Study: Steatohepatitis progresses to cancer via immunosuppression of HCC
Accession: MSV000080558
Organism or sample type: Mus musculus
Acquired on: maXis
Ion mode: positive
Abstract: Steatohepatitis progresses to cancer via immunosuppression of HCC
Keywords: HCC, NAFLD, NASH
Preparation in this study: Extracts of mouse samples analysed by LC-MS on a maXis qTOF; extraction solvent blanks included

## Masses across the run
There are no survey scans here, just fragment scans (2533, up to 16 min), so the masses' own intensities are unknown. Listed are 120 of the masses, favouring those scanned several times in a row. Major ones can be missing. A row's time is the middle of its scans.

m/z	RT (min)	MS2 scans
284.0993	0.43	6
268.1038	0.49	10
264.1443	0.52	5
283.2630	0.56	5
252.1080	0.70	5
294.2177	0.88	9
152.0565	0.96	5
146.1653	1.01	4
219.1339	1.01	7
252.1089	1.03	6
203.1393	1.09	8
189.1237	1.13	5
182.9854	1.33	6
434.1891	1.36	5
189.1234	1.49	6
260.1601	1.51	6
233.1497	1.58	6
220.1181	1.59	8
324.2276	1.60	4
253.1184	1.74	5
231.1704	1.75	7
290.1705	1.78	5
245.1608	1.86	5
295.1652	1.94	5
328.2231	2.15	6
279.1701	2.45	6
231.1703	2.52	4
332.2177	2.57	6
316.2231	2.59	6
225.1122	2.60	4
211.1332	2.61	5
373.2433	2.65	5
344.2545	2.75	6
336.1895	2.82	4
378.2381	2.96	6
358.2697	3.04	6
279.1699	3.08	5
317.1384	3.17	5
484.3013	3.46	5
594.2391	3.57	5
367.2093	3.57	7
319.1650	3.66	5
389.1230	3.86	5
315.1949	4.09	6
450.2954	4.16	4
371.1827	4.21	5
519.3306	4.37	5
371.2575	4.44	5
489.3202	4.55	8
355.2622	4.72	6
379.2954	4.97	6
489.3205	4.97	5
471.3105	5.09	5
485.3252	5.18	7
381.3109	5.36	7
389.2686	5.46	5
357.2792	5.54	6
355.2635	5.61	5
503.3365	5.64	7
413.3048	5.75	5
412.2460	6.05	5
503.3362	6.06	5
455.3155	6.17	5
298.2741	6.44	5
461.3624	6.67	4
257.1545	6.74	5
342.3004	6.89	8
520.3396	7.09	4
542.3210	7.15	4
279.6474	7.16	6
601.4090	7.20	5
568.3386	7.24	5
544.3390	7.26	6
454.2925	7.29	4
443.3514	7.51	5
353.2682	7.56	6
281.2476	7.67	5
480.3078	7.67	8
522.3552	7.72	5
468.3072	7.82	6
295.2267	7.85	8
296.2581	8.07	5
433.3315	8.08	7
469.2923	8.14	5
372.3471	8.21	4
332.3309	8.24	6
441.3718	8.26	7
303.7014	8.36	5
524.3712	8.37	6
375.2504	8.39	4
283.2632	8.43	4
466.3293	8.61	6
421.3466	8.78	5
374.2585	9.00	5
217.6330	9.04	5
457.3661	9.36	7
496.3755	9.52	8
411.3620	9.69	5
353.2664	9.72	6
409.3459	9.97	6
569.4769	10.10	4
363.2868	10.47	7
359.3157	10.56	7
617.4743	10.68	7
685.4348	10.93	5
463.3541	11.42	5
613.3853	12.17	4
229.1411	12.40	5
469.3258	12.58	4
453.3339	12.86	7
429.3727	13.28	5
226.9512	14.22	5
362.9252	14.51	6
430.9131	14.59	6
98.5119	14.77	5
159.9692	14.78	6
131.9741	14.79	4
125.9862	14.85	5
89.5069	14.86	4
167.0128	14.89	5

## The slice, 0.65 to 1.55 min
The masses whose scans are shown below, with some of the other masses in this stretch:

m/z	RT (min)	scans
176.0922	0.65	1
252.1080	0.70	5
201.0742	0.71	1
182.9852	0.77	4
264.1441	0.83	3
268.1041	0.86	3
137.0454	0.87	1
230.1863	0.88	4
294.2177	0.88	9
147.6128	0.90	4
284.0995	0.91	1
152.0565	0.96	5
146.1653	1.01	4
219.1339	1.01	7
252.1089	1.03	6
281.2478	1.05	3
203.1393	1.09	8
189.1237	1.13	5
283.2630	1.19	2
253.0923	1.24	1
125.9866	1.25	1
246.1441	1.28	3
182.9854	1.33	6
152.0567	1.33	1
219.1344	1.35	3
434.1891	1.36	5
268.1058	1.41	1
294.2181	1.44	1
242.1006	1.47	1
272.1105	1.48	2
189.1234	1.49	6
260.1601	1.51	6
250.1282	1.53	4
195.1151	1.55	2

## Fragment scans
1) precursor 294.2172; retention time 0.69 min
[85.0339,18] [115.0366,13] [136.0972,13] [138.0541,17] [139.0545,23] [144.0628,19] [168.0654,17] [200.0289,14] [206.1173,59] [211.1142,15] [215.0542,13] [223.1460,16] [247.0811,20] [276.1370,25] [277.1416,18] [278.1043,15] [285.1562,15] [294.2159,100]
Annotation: No confident formula. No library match.

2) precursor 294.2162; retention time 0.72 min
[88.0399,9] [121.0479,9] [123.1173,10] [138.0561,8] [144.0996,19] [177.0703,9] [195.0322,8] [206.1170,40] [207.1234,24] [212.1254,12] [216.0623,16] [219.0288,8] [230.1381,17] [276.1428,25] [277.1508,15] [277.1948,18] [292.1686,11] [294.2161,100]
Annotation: By mass alone: 123.1173 C9H15+, 88.0399 C3H6NO2+. No confident formula. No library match.

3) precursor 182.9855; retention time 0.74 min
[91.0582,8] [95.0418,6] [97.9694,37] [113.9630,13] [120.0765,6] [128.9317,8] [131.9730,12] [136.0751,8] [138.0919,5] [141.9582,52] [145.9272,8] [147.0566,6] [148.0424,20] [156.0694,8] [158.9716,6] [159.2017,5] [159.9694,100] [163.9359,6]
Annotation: Likely inorganic or metal-containing ion. Confidence 0.80.

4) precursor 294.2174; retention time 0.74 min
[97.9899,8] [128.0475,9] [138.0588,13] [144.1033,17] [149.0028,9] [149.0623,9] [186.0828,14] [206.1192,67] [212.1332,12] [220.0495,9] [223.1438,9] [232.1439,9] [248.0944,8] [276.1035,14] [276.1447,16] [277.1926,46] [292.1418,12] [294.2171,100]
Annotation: Tentative composition C16H28N3O2+.

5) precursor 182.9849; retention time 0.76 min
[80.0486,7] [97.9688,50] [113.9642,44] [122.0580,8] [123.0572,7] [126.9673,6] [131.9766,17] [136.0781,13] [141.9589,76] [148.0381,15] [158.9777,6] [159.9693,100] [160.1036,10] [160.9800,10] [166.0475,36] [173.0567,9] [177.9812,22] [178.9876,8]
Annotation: Likely inorganic or metal-containing ion. Confidence 0.80.

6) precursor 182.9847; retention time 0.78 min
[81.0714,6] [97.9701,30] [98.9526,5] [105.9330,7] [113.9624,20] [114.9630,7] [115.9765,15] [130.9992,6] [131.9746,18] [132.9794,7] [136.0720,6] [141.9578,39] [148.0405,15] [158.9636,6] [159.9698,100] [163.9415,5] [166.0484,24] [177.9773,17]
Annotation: Likely inorganic or metal-containing ion. Confidence 0.80.

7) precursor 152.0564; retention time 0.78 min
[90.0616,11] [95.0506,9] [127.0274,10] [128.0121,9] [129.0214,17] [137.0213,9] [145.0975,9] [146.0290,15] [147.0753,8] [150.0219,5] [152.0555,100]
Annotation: The ion is C5H6N5O+. This scan alone may not settle the call.

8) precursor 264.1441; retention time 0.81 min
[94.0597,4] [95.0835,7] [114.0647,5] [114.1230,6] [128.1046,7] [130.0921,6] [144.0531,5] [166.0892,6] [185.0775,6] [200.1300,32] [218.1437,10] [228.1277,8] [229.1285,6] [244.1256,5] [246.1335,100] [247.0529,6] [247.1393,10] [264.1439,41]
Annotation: Tentative composition C11H22NO6+. Confidence 0.72.
Peaks: 264.1439 = precursor; 246.1335 = C11H20NO5+ loss of H2O; 200.1300 = C10H18NO3+ loss of CH2O2 + H2O

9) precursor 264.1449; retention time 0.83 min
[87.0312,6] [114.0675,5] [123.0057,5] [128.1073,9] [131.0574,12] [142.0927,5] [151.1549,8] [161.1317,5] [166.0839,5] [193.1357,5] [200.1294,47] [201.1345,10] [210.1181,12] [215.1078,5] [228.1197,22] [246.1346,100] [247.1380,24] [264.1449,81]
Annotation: Likely formula C11H21NO6 ([M+H]+, ion C11H22NO6+). This scan alone may not settle the call. Confidence 0.90.
Peaks: 264.1449 = precursor; 246.1346 = C11H20NO5+ loss of H2O; 200.1294 = C10H18NO3+ loss of CH2O2 + H2O; 128.1073 = C7H14NO+ loss of C4H8O5
Structure candidates for C11H21NO6 [M+H]+, most likely first: CC(C)CC(NCC(=O)C(O)C(O)CO)C(=O)O: 0.17; CC(C)CC(NCC1(O)OCC(O)C1O)C(=O)O (in silico): 0.05; something else: 0.78

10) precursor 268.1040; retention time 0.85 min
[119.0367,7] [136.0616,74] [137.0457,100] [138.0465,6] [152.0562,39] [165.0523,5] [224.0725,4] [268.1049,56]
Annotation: Tentatively Adenosine, Nc1ncnc2c1ncn2C1OC(CO)C(O)C1O (C10H13N5O4, [M+H]+). Confidence 0.63.
Peaks: 268.1049 = precursor; 152.0562 = C5H6N5O+ loss of C5H8O3; 137.0457 = C5H5N4O+ loss of C5H9NO3; 136.0616 = C5H6N5+ loss of C5H8O4
Structure candidates for C10H13N5O4 [M+H]+, most likely first: Adenosine, Nc1ncnc2c1ncn2C1OC(CO)C(O)C1O: 0.63; 2'-Deoxyguanosine, N=c1nc(O)c2ncn(C3CC(O)C(CO)O3)c2[nH]1: 0.03; something else: 0.34

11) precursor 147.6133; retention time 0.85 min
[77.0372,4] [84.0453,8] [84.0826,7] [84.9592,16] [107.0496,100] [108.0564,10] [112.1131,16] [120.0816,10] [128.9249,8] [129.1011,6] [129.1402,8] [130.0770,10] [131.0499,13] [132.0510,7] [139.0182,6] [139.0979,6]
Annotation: No confident formula. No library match.

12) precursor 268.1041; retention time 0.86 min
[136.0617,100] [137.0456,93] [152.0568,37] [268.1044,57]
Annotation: Tentatively Adenosine, Nc1ncnc2c1ncn2C1OC(CO)C(O)C1O (C10H13N5O4, [M+H]+). Confidence 0.63.
Peaks: 268.1044 = precursor; 152.0568 = C5H6N5O+ loss of C5H8O3; 137.0456 = C5H5N4O+ loss of C5H9NO3; 136.0617 = C5H6N5+ loss of C5H8O4
Structure candidates for C10H13N5O4 [M+H]+, most likely first: Adenosine, Nc1ncnc2c1ncn2C1OC(CO)C(O)C1O: 0.63; 2'-Deoxyguanosine, N=c1nc(O)c2ncn(C3CC(O)C(CO)O3)c2[nH]1: 0.03; something else: 0.34

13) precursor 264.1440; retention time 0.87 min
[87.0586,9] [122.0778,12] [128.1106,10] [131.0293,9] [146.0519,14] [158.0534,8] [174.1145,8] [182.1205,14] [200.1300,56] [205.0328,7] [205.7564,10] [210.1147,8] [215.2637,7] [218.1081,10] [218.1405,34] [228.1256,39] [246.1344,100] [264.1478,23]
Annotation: Tentative composition C11H22NO6+. Confidence 0.59. Likely class: Carboxylic acids and derivatives.
Peaks: 246.1344 = C11H20NO5+ loss of H2O; 218.1405 = C10H20NO4+ loss of CH2O2; 200.1300 = C10H18NO3+ loss of CH2O2 + H2O

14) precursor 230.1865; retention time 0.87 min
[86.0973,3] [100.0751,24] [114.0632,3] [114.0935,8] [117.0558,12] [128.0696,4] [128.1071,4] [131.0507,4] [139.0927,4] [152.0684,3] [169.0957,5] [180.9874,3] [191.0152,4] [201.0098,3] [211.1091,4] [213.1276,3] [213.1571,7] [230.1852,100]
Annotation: Tentative composition C11H24N3O2+.

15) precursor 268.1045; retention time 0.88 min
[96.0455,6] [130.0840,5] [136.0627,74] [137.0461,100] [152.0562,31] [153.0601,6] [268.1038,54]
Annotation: Tentatively Adenosine, Nc1ncnc2c1ncn2C1OC(CO)C(O)C1O (C10H13N5O4, [M+H]+). Confidence 0.62.
Peaks: 268.1038 = precursor; 152.0562 = C5H6N5O+ loss of C5H8O3; 137.0461 = C5H5N4O+ loss of C5H9NO3; 136.0627 = C5H6N5+ loss of C5H8O4; 96.0455 = C5H6NO+ loss of C5H8N4O3
Structure candidates for C10H13N5O4 [M+H]+, most likely first: Adenosine, Nc1ncnc2c1ncn2C1OC(CO)C(O)C1O: 0.62; 2'-Deoxyguanosine, N=c1nc(O)c2ncn(C3CC(O)C(CO)O3)c2[nH]1: 0.03; something else: 0.35

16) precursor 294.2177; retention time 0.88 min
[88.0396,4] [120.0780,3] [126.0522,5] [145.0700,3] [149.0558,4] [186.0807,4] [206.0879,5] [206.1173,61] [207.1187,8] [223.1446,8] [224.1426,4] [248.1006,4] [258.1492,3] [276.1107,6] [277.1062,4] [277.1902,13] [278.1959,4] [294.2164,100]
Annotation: Likely formula C16H27N3O2 ([M+H]+, ion C16H28N3O2+). This scan alone may not settle the call. Confidence 0.82.
Peaks: 294.2164 = precursor; 277.1902 = C16H25N2O2+ loss of NH3; 223.1446 = C12H19N2O2+ loss of C4H9N; 206.1173 = C12H16NO2+ loss of C4H12N2; 120.0780 = C3H10N3O2+ loss of C13H18; 88.0396 = C3H6NO2+

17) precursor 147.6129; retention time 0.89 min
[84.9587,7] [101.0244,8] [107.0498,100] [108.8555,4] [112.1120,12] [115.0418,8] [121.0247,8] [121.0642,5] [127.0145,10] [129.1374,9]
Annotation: No confident formula. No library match.

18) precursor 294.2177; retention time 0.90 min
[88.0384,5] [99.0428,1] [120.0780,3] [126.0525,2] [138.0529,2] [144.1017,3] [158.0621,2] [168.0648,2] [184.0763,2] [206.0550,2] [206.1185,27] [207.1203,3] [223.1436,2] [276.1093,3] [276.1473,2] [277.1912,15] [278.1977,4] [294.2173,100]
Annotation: Likely formula C16H27N3O2 ([M+H]+, ion C16H28N3O2+). This scan alone may not settle the call. Confidence 0.83.
Peaks: 294.2173 = precursor; 277.1912 = C16H25N2O2+ loss of NH3; 223.1436 = C12H19N2O2+ loss of C4H9N; 206.1185 = C12H16NO2+ loss of C4H12N2; 144.1017 = C7H14NO2+ loss of C9H14N2; 120.0780 = C3H10N3O2+ loss of C13H18; 88.0384 = C3H6NO2+

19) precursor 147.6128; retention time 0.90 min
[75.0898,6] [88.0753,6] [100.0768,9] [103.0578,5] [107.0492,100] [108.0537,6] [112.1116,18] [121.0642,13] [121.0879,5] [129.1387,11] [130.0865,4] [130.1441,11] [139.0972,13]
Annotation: No confident formula. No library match.

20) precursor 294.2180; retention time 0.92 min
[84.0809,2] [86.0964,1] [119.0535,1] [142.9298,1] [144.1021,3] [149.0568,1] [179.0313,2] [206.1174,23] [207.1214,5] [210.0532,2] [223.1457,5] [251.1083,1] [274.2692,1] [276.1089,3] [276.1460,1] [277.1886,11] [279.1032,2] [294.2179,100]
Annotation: Tentative composition C16H28N3O2+. Confidence 0.57.
Peaks: 294.2179 = precursor; 277.1886 = C16H25N2O2+ loss of NH3; 223.1457 = C12H19N2O2+ loss of C4H9N; 206.1174 = C12H16NO2+ loss of C4H12N2; 144.1021 = C7H14NO2+ loss of C9H14N2; 86.0964 = C5H12N+; 84.0809 = C5H10N+

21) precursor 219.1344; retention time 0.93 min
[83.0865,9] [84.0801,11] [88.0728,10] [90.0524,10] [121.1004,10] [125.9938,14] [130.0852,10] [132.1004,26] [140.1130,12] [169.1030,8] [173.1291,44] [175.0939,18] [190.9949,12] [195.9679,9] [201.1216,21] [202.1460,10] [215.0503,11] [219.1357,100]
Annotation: Likely formula C9H18N2O4 ([M+H]+, ion C9H19N2O4+).

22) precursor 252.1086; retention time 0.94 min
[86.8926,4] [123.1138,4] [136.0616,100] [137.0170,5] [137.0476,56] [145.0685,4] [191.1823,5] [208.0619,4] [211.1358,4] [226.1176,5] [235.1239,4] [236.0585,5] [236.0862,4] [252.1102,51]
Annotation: Likely formula C10H13N5O3 ([M+H]+, ion C10H14N5O3+). This scan alone may not settle the call. Confidence 0.84.
Peaks: 252.1102 = precursor; 136.0616 = C5H6N5+ loss of C5H8O3
Structure candidates for C10H13N5O3 [M+H]+, most likely first: cordycepin, Nc1ncnc2c1ncn2C1OC(CO)CC1O: 0.19; 5'-deoxyadenosine, CC1OC(n2cnc3c(N)ncnc32)C(O)C1O: 0.05; Oxetanocin A, Nc1ncnc2c1ncn2C1OC(CO)C1CO: 0.04; something else: 0.72

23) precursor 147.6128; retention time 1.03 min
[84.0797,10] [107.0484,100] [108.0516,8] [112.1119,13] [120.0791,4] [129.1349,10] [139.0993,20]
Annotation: No confident formula. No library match.

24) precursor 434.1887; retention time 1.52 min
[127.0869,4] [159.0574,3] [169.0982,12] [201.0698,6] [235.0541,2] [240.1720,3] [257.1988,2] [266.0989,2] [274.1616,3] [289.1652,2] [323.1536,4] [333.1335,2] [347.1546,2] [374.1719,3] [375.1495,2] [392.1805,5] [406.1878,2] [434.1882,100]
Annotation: Likely formula C17H31N5O4S2 ([M+H]+, ion C17H32N5O4S2+). This scan alone may not settle the call. Confidence 0.75.
Peaks: 434.1882 = precursor; 392.1805 = C15H30N5O3S2+ loss of C2H2O; 375.1495 = C15H27N4O3S2+ loss of C2H5NO; 333.1335 = C14H25N2O3S2+ loss of C3H7N3O; 266.0989 = C9H20N3O2S2+ loss of C8H12N2O2; 257.1988 = C12H25N4O2+ loss of C5H7NO2S2; 235.0541 = C11H11N2O2S+; 169.0982 = C8H13N2O2+; 127.0869 = C6H11N2O+

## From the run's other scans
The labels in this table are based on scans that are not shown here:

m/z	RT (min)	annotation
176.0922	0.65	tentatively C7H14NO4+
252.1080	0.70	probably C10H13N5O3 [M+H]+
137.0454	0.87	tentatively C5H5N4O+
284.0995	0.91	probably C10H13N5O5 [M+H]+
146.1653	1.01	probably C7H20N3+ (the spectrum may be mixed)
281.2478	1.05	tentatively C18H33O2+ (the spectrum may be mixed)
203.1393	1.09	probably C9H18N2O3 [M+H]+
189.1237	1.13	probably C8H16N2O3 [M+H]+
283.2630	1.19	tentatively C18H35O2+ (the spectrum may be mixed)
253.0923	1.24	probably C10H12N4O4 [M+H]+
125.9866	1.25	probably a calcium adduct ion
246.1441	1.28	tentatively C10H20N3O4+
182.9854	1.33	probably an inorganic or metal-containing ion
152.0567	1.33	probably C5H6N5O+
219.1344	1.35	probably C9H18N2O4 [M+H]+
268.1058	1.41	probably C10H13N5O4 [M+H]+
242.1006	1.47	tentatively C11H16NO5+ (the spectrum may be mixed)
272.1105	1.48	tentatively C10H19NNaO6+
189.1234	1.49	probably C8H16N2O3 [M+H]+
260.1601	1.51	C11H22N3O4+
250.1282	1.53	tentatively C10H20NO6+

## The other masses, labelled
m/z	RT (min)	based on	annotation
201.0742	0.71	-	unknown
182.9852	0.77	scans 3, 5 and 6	probably an inorganic or metal-containing ion
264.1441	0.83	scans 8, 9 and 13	probably C11H21NO6 [M+H]+
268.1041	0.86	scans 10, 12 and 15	tentatively Adenosine, C10H13N5O4 [M+H]+
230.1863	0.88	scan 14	tentatively C11H24N3O2+
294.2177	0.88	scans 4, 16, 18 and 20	probably C16H27N3O2 [M+H]+
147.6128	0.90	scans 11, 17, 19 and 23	unknown
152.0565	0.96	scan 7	probably C5H6N5O+
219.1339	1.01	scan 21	probably C9H18N2O4 [M+H]+
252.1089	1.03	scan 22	probably C10H13N5O3 [M+H]+
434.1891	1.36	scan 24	probably C17H31N5O4S2 [M+H]+
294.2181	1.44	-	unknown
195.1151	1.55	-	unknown